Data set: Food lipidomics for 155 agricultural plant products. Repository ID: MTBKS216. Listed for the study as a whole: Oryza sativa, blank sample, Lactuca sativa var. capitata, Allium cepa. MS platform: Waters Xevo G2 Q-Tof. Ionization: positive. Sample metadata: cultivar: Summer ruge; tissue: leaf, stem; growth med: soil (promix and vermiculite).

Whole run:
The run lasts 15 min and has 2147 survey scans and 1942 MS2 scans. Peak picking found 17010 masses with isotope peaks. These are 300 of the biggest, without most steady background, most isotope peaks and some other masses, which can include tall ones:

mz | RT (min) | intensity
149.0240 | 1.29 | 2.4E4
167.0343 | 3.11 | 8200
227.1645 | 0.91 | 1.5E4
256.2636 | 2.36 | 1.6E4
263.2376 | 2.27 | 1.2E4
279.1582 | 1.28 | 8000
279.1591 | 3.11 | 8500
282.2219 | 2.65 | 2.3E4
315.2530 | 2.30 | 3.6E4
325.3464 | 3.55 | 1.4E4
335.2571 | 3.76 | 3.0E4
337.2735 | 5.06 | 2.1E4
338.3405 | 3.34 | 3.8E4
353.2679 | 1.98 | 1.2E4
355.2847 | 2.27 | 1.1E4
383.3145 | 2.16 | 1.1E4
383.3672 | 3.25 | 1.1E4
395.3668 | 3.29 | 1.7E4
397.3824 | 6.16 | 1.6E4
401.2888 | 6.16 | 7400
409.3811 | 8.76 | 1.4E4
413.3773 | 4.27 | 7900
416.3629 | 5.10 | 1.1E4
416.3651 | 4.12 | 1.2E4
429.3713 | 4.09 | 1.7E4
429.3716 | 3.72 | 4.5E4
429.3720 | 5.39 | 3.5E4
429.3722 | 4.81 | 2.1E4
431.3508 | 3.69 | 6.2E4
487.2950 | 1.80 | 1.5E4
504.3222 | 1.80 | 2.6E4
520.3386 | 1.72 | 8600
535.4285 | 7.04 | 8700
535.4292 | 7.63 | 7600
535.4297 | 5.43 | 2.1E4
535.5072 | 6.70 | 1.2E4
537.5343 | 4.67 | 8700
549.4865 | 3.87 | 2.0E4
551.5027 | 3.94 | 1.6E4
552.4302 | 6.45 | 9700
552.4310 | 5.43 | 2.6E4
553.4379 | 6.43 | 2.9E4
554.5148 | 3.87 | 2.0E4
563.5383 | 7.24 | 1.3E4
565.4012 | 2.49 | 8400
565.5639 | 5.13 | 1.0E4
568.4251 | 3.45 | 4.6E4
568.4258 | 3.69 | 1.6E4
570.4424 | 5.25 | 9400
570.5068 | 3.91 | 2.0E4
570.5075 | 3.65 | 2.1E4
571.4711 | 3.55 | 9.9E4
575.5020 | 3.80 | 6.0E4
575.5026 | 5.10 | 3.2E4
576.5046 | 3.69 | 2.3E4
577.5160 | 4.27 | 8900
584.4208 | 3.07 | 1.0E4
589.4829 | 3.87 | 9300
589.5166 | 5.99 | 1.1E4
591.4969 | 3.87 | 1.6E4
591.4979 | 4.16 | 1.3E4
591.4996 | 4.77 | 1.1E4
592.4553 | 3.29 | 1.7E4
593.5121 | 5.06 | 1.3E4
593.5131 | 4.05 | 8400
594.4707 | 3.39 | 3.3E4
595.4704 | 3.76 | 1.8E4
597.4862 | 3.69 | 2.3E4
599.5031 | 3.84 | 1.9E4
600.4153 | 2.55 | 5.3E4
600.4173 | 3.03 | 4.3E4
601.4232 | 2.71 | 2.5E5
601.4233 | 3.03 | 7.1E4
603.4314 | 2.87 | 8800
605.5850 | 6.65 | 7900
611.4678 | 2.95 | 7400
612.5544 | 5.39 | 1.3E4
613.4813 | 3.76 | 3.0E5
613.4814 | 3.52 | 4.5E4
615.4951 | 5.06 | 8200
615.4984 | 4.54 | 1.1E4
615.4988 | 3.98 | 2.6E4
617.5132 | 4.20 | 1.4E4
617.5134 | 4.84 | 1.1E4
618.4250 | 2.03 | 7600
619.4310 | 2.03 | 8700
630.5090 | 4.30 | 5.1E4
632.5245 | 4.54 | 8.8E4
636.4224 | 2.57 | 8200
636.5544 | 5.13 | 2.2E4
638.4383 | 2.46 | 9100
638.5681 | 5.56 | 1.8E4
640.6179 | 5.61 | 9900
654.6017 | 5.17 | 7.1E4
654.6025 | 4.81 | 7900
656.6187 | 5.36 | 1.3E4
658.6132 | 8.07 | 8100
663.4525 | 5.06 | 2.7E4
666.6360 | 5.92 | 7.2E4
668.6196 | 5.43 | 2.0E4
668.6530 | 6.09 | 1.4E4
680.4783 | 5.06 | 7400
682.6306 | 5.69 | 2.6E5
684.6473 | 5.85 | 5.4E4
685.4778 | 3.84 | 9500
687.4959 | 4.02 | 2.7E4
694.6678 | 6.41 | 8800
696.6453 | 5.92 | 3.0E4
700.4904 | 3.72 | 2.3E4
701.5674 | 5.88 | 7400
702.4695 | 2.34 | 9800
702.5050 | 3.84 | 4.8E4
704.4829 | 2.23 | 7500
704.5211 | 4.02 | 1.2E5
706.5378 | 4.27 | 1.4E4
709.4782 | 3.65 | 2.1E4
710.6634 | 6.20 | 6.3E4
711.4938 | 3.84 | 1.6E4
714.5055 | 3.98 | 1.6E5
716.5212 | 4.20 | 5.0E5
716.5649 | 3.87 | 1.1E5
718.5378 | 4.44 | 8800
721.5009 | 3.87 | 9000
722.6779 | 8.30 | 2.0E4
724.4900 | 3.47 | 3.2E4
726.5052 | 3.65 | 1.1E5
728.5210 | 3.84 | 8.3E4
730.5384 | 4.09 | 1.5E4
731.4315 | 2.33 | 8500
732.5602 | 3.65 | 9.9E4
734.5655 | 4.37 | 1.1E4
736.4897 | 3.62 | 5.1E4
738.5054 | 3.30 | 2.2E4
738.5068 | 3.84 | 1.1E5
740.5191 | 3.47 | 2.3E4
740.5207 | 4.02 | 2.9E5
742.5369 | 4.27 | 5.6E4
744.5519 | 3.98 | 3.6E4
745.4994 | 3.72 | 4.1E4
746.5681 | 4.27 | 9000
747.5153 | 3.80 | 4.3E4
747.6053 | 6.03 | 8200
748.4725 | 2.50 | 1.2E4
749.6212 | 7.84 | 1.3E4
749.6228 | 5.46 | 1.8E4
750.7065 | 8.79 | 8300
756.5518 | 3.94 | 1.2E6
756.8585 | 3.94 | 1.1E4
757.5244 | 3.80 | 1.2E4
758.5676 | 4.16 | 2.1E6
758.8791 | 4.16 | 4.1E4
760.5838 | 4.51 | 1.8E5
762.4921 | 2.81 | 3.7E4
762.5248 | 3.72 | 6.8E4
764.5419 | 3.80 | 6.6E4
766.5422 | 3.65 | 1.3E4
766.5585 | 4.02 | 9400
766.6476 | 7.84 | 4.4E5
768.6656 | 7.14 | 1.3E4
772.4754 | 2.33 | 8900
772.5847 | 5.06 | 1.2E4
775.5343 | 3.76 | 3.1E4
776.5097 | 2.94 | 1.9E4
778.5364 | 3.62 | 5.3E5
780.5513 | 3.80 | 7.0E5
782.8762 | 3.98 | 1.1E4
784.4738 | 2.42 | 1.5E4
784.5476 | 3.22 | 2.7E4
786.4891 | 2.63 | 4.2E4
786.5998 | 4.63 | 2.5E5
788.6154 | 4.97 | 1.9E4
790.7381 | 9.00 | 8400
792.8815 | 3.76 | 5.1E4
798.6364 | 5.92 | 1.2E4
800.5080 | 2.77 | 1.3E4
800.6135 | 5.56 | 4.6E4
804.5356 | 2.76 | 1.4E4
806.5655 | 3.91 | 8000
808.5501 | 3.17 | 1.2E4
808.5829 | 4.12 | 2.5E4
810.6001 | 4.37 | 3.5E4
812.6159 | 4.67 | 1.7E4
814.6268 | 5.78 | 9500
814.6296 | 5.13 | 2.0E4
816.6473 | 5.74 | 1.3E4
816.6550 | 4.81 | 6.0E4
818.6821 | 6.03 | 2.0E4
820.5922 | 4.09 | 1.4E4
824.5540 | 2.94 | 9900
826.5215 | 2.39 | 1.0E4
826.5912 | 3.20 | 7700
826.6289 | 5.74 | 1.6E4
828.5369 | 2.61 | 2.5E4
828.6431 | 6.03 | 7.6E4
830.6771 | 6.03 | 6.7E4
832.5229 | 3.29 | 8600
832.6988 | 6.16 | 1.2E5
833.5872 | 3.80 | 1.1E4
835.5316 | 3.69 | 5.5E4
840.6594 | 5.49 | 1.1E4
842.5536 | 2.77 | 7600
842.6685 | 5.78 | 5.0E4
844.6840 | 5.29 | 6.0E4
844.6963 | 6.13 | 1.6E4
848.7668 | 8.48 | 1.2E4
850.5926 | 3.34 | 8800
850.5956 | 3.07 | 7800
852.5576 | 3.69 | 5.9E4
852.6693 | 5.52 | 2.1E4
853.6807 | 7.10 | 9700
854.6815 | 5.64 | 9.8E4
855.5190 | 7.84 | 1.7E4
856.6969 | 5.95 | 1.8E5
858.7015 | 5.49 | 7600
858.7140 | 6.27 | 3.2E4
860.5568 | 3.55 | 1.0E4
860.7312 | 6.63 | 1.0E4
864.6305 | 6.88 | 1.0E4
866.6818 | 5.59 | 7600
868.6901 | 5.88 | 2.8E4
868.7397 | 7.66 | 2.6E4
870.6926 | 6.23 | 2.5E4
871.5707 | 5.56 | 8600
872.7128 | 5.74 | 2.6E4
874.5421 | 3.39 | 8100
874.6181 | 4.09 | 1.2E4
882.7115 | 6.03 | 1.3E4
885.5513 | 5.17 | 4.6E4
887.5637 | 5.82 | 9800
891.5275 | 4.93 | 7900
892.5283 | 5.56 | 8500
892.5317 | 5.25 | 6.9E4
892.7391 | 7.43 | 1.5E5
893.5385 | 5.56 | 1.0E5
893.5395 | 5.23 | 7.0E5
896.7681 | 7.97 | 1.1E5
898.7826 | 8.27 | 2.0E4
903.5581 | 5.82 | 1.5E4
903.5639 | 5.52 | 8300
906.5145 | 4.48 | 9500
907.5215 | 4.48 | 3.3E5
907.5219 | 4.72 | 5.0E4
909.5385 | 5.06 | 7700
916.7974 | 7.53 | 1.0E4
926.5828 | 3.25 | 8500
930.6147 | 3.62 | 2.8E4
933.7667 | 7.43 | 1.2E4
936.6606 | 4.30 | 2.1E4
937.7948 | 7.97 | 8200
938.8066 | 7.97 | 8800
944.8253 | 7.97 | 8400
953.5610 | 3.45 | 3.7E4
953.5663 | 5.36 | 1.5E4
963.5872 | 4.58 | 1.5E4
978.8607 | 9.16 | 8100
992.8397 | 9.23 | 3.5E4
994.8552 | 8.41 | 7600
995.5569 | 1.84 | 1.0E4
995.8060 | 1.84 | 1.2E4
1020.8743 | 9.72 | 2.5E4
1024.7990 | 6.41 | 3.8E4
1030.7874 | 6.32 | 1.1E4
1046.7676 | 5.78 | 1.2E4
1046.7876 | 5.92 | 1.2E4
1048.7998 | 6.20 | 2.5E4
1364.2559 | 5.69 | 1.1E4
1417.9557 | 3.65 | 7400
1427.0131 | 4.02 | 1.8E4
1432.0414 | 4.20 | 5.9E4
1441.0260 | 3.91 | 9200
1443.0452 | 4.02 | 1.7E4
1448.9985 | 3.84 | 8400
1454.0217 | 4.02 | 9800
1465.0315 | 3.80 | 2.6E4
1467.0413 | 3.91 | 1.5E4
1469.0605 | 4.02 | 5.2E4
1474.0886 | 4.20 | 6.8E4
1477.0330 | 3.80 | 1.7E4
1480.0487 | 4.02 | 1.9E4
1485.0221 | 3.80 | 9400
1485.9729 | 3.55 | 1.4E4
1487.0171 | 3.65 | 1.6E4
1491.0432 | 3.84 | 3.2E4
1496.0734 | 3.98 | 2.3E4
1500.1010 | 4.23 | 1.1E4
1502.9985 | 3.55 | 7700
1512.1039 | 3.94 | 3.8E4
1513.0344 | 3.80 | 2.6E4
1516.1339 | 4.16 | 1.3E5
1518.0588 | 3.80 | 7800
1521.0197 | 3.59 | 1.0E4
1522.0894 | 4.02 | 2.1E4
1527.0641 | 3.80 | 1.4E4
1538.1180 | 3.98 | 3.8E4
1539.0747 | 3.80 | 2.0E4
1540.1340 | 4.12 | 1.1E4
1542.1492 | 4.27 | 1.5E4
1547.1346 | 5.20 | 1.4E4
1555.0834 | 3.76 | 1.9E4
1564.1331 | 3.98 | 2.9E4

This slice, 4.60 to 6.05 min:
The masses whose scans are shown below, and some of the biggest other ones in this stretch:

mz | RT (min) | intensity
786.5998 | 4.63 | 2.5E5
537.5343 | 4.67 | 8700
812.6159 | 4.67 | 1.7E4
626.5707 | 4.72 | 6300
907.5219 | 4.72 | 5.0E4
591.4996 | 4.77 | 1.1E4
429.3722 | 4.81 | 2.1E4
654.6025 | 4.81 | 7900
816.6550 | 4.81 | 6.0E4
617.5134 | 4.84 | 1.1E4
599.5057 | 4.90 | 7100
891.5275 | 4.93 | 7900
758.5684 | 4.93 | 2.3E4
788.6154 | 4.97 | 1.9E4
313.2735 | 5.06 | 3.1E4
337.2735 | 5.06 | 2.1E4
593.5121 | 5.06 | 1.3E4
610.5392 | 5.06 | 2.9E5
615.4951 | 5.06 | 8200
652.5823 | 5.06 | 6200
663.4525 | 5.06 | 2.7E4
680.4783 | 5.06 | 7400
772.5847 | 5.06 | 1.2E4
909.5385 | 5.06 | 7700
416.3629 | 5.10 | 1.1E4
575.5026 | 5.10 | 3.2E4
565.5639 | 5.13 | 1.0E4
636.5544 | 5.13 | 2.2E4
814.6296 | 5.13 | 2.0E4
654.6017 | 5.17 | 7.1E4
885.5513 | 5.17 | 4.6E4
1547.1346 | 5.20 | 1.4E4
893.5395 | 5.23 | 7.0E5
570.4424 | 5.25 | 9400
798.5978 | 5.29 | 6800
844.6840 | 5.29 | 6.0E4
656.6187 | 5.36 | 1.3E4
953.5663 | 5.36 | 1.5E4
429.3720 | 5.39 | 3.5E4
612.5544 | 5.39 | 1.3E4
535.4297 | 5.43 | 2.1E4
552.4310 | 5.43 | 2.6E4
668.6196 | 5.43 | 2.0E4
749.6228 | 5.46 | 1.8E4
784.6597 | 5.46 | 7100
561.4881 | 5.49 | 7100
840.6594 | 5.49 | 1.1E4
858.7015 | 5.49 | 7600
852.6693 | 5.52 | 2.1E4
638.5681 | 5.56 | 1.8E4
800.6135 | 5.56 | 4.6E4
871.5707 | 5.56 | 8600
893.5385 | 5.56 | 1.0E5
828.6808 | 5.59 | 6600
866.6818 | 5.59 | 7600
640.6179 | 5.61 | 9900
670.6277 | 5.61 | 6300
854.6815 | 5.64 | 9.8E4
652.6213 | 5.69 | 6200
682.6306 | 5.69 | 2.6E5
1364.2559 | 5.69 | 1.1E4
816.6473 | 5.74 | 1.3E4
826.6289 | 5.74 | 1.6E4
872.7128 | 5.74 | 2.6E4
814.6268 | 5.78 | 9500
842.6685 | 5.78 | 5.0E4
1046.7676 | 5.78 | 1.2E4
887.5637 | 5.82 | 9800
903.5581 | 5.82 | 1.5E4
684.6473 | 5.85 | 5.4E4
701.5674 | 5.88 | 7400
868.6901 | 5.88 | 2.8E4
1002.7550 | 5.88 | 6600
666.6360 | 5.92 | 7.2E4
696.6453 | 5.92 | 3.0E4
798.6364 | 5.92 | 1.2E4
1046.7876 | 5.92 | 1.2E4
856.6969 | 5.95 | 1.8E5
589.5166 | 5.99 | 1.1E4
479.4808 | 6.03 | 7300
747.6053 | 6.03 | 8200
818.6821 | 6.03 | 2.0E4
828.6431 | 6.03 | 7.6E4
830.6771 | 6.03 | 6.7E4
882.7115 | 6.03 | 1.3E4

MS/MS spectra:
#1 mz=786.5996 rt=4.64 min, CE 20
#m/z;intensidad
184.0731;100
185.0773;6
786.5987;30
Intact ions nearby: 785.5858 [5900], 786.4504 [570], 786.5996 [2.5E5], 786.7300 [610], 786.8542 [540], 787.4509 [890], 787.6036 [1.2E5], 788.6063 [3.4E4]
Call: Ion formula C44H85NO8P+; adduct and structure open. A better scan would help confirm this. Estimated probability 0.97.

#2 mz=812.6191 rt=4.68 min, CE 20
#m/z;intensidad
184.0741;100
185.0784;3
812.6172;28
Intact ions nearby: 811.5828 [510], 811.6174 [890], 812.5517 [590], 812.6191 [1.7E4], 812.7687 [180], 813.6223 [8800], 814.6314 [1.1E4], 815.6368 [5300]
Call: Tentative composition C46H87NO8P+. Estimated probability 0.54.

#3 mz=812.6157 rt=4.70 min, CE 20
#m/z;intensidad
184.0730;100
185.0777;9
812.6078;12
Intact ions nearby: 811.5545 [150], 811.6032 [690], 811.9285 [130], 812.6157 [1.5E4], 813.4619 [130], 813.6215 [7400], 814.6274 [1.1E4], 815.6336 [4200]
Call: [M+H]+ of PC 38:3, C46H86NO8P (rule-based lipid annotation).

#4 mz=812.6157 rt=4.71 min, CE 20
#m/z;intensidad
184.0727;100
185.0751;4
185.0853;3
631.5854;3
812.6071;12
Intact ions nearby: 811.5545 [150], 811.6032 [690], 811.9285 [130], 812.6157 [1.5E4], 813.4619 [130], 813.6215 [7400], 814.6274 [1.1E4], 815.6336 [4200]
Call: PC 38:3, C46H86NO8P, [M+H]+; phosphatidylcholine by its class-specific fragments.

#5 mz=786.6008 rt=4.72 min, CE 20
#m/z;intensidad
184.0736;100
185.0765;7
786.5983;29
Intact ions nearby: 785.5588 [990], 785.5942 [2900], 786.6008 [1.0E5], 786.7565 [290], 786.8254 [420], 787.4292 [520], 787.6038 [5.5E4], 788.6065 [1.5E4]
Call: Ion formula C44H85NO8P+; adduct and structure open. Estimated probability 0.99. Class: Glycerophospholipids.

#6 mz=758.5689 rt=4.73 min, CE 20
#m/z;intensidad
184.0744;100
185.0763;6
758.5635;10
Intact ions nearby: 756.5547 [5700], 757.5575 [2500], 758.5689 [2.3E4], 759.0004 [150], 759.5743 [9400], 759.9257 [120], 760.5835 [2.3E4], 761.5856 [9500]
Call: Ion C42H81NO8P+, likely [M+H]+ of C42H80NO8P; structure open. Estimated probability 0.93.

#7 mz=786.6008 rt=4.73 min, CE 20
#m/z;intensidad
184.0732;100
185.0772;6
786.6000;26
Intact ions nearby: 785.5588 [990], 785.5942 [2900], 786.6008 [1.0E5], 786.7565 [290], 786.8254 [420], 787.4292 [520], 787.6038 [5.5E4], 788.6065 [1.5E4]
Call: Ion formula C44H85NO8P+; adduct and structure open. Estimated probability 1.00.

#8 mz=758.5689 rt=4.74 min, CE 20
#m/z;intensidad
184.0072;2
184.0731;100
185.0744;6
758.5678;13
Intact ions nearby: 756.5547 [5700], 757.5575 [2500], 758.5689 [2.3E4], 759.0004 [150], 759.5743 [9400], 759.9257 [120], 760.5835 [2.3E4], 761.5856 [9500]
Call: Lipid: PC 34:2 (C42H80NO8P, [M+H]+).

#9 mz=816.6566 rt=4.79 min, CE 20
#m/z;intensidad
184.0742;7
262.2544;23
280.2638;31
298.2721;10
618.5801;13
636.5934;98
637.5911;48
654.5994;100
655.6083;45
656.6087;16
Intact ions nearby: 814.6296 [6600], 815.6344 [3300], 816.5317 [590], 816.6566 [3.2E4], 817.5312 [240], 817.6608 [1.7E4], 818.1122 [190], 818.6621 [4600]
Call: Tentatively the lipid HexCer 40:1;O4 (C46H89NO10, [M+H]+). Estimated probability 0.66.

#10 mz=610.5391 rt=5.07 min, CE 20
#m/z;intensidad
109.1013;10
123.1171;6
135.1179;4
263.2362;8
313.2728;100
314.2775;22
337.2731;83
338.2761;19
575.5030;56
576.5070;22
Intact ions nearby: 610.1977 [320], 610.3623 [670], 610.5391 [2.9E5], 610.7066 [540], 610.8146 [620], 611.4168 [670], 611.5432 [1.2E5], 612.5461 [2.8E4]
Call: Lipid: DG 16:0_18:2 (C37H68O5, [M+NH4]+).

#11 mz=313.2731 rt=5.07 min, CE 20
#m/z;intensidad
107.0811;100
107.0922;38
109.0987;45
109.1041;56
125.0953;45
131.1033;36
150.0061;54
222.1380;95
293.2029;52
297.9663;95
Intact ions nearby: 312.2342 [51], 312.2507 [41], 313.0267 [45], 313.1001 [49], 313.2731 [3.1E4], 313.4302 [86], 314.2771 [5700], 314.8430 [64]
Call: Appears at about the same time as scan 10, which has this ion among its fragments, so it may be a piece broken off in the ion source. Without that clue: Ion formula C19H37O3+; adduct and structure open. Possibly formed in the source. Much of the strong signal is not assigned to this ion.

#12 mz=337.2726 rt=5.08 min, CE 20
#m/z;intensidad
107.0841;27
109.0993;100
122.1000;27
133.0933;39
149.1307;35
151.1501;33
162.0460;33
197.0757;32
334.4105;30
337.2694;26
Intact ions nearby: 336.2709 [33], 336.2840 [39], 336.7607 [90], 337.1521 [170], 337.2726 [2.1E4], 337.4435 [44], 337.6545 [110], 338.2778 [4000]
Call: Appears at about the same time as scan 10, whose fragments include this mass, so it may be a piece formed before the scan. From this scan alone: Ion formula C21H37O3+; adduct and structure open. Possibly formed in the source.

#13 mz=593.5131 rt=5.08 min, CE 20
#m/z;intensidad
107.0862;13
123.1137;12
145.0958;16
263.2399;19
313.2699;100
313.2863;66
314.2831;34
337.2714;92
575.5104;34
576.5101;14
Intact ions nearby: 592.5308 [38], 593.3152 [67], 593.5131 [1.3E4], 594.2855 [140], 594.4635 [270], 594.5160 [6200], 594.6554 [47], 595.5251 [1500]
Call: Comes out with scan 10, and together they fit one molecule, C37H68O5, as [M+NH4]+ there and [M+H]+ here. So this ion is probably C37H69O5+.

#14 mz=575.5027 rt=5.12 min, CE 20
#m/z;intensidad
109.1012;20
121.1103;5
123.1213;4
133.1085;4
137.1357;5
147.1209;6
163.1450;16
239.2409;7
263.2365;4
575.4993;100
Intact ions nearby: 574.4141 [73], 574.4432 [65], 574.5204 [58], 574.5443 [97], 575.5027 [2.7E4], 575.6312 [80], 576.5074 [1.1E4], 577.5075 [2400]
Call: Tentative composition C37H67O4+.

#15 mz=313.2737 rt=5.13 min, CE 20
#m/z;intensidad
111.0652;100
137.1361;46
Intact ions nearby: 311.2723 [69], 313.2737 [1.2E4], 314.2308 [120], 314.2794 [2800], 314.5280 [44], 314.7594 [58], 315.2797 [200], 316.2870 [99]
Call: Appears at about the same time as scan 10, whose fragments include this mass, so it may be a piece broken off in the ion source. Without that clue: Ion formula C19H37O3+; adduct and structure open. Possibly formed in the source. Much of the strong signal is not assigned to this ion.

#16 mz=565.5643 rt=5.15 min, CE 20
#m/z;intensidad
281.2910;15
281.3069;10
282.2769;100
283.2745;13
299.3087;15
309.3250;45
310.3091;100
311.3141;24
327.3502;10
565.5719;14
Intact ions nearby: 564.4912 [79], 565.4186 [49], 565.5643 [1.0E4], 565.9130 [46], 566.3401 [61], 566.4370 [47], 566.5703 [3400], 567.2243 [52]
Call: Likely N-[2-(hexadecanoylamino)ethyl]octadecanamide, CCCCCCCCCCCCCCCCCC(=O)NCCNC(=O)CCCCCCCCCCCCCCC or a close isomer (C36H72N2O2, [M+H]+). Estimated probability 0.71.

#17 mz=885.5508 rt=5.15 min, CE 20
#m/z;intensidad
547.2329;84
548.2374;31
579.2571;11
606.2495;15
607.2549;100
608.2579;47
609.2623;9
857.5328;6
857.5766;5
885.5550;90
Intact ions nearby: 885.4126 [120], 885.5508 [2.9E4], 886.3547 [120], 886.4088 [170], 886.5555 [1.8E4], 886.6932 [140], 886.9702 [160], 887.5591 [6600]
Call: Ion C55H73N4O6+, likely [M+H]+ of C55H72N4O6; structure open. Estimated probability 0.89.

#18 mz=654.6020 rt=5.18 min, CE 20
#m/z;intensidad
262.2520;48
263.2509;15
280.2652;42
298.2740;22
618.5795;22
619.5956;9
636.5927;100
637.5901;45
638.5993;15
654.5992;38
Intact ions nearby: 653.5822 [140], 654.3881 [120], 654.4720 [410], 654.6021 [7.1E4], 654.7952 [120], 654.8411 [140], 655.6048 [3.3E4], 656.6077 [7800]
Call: Ion C40H80NO5+, likely [M+H]+ of C40H79NO5; structure open. Estimated probability 0.98.

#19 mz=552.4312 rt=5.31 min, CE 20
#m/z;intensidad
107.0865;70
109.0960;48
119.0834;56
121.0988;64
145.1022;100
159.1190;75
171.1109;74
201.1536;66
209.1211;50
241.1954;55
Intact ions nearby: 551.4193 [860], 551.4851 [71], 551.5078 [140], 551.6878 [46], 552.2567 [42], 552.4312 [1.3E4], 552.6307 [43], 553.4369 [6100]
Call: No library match. No confident formula. By mass alone: 107.0865 C8H11+.

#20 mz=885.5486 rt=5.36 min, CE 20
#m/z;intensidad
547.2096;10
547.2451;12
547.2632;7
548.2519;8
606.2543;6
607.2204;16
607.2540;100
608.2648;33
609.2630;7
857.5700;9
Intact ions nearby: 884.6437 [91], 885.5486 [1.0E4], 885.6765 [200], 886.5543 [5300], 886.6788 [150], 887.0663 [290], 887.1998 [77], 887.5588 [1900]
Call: Ion C55H73N4O6+, likely [M+H]+ of C55H72N4O6; structure open. A better scan would help confirm this. Estimated probability 0.84.

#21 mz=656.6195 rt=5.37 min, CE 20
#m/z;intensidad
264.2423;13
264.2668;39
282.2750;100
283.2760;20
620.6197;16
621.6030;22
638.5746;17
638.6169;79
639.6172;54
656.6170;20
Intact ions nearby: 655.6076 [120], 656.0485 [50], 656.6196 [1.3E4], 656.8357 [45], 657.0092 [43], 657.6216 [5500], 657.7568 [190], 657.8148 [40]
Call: Tentative composition C40H82NO5+.

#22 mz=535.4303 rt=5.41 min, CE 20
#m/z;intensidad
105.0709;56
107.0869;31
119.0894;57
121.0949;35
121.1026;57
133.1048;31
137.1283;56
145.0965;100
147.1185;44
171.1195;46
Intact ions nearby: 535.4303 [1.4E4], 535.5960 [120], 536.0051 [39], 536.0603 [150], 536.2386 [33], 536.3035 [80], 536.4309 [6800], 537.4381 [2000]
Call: Tentative composition C40H55+. A better scan would help confirm this. Much of the strong signal is not assigned to this ion.

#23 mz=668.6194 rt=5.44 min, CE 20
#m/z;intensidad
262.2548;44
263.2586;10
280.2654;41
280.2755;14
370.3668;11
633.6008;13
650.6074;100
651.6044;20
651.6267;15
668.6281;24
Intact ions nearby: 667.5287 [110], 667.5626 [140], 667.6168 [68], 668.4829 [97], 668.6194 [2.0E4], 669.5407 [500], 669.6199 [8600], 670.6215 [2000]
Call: Tentatively the lipid Cer 41:1;O4 (C41H81NO5, [M+H]+). Estimated probability 0.58.

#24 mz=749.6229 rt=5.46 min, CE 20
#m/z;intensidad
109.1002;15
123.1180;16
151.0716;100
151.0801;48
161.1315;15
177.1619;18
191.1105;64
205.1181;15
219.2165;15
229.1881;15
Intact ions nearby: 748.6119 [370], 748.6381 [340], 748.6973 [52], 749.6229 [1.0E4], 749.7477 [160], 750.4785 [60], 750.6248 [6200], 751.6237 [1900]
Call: Tentative composition C53H81O2+. A better scan would help confirm this. Much of the strong signal is not assigned to this ion.

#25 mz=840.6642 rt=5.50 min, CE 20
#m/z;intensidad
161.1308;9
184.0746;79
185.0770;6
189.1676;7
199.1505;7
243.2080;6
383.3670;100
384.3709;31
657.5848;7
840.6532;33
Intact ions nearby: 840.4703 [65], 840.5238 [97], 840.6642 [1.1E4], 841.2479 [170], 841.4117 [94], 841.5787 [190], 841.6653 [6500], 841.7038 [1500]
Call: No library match. No confident formula.

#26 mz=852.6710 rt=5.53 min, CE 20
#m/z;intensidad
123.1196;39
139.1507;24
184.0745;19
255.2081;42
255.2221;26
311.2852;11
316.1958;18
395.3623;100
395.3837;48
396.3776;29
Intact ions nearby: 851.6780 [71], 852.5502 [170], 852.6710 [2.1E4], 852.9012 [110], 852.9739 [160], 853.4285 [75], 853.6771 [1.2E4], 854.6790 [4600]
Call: Tentative composition C53H90NO7+. Much of the strong signal is not assigned to this ion.

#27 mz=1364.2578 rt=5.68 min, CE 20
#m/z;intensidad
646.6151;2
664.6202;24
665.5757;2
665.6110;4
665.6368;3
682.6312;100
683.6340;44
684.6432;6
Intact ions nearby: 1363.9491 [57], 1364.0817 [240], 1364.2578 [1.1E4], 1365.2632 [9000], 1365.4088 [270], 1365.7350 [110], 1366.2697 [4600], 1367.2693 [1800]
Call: Tentative composition C84H167N2O10+. Much of the strong signal is not assigned to this ion.

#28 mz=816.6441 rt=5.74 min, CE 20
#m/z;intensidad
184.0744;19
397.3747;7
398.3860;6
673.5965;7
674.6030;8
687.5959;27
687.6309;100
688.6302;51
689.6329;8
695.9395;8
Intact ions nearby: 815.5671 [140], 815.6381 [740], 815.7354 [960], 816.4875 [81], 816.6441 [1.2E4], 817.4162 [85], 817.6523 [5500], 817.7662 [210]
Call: Tentative composition C46H89NO8P+. The selected precursor is its M+2 isotope peak. Estimated probability 0.55.

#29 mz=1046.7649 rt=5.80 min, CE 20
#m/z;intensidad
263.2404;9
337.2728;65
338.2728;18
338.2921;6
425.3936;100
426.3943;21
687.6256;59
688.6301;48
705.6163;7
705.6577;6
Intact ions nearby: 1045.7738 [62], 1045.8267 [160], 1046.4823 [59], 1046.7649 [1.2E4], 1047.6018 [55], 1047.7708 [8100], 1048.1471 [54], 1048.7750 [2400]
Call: The ion is best explained as C57H108NO15+.

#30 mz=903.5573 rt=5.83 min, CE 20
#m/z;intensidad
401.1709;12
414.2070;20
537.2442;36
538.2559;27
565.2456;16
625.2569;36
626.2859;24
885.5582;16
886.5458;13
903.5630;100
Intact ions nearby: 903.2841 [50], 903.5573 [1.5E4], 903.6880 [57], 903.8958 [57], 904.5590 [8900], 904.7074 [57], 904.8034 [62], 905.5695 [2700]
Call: Tentative composition C55H75N4O7+. A better scan would help confirm this. Estimated probability 0.73.

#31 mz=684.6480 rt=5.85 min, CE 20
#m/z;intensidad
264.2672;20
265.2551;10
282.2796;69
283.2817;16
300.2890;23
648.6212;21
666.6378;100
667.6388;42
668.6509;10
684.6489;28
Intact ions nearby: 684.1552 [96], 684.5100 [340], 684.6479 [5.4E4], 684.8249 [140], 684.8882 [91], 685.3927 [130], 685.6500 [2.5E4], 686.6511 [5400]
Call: Tentatively the lipid Cer 42:0;O4 (C42H85NO5, [M+H]+). Estimated probability 0.51.

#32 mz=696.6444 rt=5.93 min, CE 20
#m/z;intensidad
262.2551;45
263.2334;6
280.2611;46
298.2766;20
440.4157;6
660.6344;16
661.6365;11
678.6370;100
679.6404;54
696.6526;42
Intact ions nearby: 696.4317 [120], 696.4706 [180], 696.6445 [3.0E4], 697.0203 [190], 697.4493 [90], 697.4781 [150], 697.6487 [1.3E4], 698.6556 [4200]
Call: Ion C43H86NO5+, likely [M+H]+ of C43H85NO5; structure open. Estimated probability 0.91.

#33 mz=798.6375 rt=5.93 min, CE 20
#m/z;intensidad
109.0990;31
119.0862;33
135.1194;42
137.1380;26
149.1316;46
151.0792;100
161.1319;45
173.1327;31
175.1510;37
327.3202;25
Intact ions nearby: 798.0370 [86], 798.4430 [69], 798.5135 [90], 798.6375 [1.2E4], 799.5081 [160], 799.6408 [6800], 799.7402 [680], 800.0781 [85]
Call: Tentative composition C46H88NO9+. A better scan would help confirm this. Much of the strong signal is not assigned to this ion.

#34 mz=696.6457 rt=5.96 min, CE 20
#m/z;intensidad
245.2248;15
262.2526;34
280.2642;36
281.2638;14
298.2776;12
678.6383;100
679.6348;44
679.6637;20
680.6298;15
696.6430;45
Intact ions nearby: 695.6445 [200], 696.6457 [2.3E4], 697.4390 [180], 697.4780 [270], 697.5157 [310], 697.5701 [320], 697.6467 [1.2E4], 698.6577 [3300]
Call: Tentative composition C43H86NO5+. Estimated probability 0.61.

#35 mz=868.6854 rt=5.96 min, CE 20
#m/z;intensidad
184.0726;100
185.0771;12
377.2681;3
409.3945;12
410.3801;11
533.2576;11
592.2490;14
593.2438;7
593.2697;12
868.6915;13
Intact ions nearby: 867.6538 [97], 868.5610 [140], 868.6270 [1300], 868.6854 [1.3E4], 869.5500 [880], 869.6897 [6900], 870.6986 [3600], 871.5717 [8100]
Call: Probably PC 42:3, C50H94NO8P, as [M+H]+. A better scan would help confirm this. Estimated probability 0.78.

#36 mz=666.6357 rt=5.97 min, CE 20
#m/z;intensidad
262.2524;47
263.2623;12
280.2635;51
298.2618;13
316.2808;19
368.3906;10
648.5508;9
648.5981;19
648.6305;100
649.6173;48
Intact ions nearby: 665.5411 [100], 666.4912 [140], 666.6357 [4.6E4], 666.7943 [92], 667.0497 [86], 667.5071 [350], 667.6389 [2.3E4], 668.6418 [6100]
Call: Tentative composition C42H84NO4+. Estimated probability 0.89.

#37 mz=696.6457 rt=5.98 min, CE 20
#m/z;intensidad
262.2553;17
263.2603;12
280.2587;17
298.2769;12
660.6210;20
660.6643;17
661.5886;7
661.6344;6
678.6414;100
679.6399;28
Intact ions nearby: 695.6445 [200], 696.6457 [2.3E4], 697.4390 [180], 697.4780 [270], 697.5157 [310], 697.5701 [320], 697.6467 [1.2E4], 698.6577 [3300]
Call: Tentative composition C43H86NO5+. Estimated probability 0.65.

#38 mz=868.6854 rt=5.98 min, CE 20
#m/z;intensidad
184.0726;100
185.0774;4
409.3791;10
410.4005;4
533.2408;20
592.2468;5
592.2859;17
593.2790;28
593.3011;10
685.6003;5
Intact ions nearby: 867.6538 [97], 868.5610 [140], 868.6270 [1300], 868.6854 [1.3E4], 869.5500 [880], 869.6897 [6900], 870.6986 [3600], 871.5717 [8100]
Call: Probably PC 42:3, C50H94NO8P, as [M+H]+. A better scan would help confirm this. Estimated probability 0.78.

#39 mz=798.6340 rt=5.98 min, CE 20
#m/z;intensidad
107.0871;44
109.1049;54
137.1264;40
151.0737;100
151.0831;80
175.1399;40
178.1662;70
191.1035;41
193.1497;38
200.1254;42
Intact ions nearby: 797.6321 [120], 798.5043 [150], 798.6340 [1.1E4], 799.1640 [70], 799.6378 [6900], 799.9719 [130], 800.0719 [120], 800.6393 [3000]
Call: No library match. No confident formula. By mass alone: 107.0871 C8H11+.

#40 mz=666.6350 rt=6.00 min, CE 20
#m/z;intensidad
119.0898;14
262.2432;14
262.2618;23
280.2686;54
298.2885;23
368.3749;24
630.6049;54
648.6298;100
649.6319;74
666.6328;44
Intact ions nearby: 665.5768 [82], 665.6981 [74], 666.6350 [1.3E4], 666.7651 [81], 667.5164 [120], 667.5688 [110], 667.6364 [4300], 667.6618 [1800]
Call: Ion C42H84NO4+, likely [M+H]+ of C42H83NO4; structure open. Estimated probability 0.75.

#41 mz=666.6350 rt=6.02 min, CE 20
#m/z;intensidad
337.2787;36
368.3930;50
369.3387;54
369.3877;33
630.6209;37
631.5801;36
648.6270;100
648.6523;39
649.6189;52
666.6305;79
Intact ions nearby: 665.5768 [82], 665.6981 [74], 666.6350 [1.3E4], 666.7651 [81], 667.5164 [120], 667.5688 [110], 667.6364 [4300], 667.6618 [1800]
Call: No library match. Tentative formulas, best first: C42H84NO4+ 0.91. If right, neutral C42H83NO4, [M+H]+. Mass differences fit H2O to 648.6270.

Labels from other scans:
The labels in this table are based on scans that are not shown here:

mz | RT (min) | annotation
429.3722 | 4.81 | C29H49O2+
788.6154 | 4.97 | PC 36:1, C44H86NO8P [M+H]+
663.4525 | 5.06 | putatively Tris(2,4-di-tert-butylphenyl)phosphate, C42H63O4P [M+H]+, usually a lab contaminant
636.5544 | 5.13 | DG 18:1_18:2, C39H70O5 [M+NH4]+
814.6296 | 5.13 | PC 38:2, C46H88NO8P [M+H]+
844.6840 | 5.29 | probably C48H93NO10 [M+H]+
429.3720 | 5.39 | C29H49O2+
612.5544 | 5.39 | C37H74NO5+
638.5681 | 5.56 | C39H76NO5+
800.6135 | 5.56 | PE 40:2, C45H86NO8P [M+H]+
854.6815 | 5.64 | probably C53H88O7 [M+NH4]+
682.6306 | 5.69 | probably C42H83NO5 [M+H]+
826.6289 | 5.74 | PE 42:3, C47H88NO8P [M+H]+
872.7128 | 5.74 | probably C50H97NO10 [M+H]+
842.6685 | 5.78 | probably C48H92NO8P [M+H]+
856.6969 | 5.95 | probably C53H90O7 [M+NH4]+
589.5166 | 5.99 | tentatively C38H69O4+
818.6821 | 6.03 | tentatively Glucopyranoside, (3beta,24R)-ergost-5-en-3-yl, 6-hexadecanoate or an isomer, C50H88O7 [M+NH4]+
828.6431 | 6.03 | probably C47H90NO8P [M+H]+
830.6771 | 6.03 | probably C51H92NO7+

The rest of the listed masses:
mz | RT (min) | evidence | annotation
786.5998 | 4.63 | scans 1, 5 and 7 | probably C44H85NO8P+
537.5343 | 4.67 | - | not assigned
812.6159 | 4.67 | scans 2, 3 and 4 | PC 38:3, C46H86NO8P [M+H]+
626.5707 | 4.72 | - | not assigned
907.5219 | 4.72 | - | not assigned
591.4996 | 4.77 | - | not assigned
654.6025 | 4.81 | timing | probably an in-source fragment of the molecule that gives 816.6550 (tentatively HexCer 40:1;O4)
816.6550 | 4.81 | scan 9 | tentatively HexCer 40:1;O4, C46H89NO10 [M+H]+
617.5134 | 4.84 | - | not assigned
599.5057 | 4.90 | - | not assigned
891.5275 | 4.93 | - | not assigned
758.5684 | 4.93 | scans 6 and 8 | PC 34:2, C42H80NO8P [M+H]+
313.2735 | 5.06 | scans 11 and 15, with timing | C19H37O3+, probably an in-source fragment of the molecule that gives 610.5392 (DG 16:0_18:2)
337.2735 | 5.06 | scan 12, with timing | C21H37O3+, probably an in-source fragment of the molecule that gives 610.5392 (DG 16:0_18:2)
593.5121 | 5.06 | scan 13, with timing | probably [M+H]+ of the molecule that gives 610.5392 (DG 16:0_18:2)
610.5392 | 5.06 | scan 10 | DG 16:0_18:2, C37H68O5 [M+NH4]+
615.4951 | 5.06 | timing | probably [M+Na]+ of the molecule that gives 610.5392 (DG 16:0_18:2)
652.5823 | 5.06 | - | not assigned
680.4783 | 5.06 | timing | probably [M+NH4]+ of the molecule that gives 663.4525 (putatively Tris(2,4-di-tert-butylphenyl)phosphate), usually a lab contaminant
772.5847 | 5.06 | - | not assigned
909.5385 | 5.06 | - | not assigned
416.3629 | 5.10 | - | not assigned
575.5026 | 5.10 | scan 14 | tentatively C37H67O4+
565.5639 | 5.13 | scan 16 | likely N-[2-(hexadecanoylamino)ethyl]octadecanamide or an isomer, C36H72N2O2 [M+H]+, usually a lab contaminant
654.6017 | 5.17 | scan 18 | probably C40H79NO5 [M+H]+
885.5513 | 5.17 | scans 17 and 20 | probably C55H72N4O6 [M+H]+
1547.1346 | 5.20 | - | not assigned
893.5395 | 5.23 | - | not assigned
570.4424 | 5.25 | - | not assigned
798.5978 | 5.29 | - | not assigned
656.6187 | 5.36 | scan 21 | tentatively C40H82NO5+
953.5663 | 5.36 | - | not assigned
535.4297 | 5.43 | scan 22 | tentatively C40H55+ (the spectrum may be mixed)
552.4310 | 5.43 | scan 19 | not assigned
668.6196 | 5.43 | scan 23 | tentatively Cer 41:1;O4, C41H81NO5 [M+H]+
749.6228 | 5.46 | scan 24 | tentatively C53H81O2+ (the spectrum may be mixed)
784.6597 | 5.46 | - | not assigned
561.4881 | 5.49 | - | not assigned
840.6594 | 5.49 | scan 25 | not assigned
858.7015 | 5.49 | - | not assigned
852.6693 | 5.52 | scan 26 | tentatively C53H90NO7+ (the spectrum may be mixed)
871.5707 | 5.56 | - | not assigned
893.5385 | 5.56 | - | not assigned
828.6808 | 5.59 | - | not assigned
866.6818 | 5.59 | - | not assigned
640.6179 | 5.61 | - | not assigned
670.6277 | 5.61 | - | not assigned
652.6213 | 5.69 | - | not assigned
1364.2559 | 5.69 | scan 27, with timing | probably [2M+H]+ of the molecule that gives 682.6306 (C42H83NO5)
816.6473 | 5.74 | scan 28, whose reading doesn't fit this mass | not assigned
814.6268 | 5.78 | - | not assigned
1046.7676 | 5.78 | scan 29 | C57H108NO15+
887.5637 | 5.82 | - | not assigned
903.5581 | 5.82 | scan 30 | tentatively C55H75N4O7+
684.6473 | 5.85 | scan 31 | tentatively Cer 42:0;O4, C42H85NO5 [M+H]+
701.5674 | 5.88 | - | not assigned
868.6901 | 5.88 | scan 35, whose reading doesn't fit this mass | not assigned
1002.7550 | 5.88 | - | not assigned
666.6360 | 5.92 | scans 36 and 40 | probably C42H83NO4 [M+H]+
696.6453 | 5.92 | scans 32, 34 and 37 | probably C43H85NO5 [M+H]+
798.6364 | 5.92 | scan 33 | tentatively C46H88NO9+ (the spectrum may be mixed)
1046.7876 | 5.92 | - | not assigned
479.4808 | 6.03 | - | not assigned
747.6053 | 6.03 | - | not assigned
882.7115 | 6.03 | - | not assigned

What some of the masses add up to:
- At 4.81 min, 2 masses probably come from one molecule, tentatively HexCer 40:1;O4 (C46H89NO10): 816.6550 [M+H]+ and 654.6025 fragment.
- At 5.06 min, 5 masses probably come from one molecule, DG 16:0_18:2 (C37H68O5): 610.5392 [M+NH4]+, 593.5121 [M+H]+, 615.4951 [M+Na]+, 313.2735 fragment and 337.2735 fragment.
- At 5.06 min, 2 masses probably come from one molecule, putatively Tris(2,4-di-tert-butylphenyl)phosphate (C42H63O4P), usually a lab contaminant: 663.4525 [M+H]+ and 680.4783 [M+NH4]+.
- At 5.69 min, 2 masses probably come from one molecule, C42H83NO5: 682.6306 [M+H]+ and 1364.2559 [2M+H]+.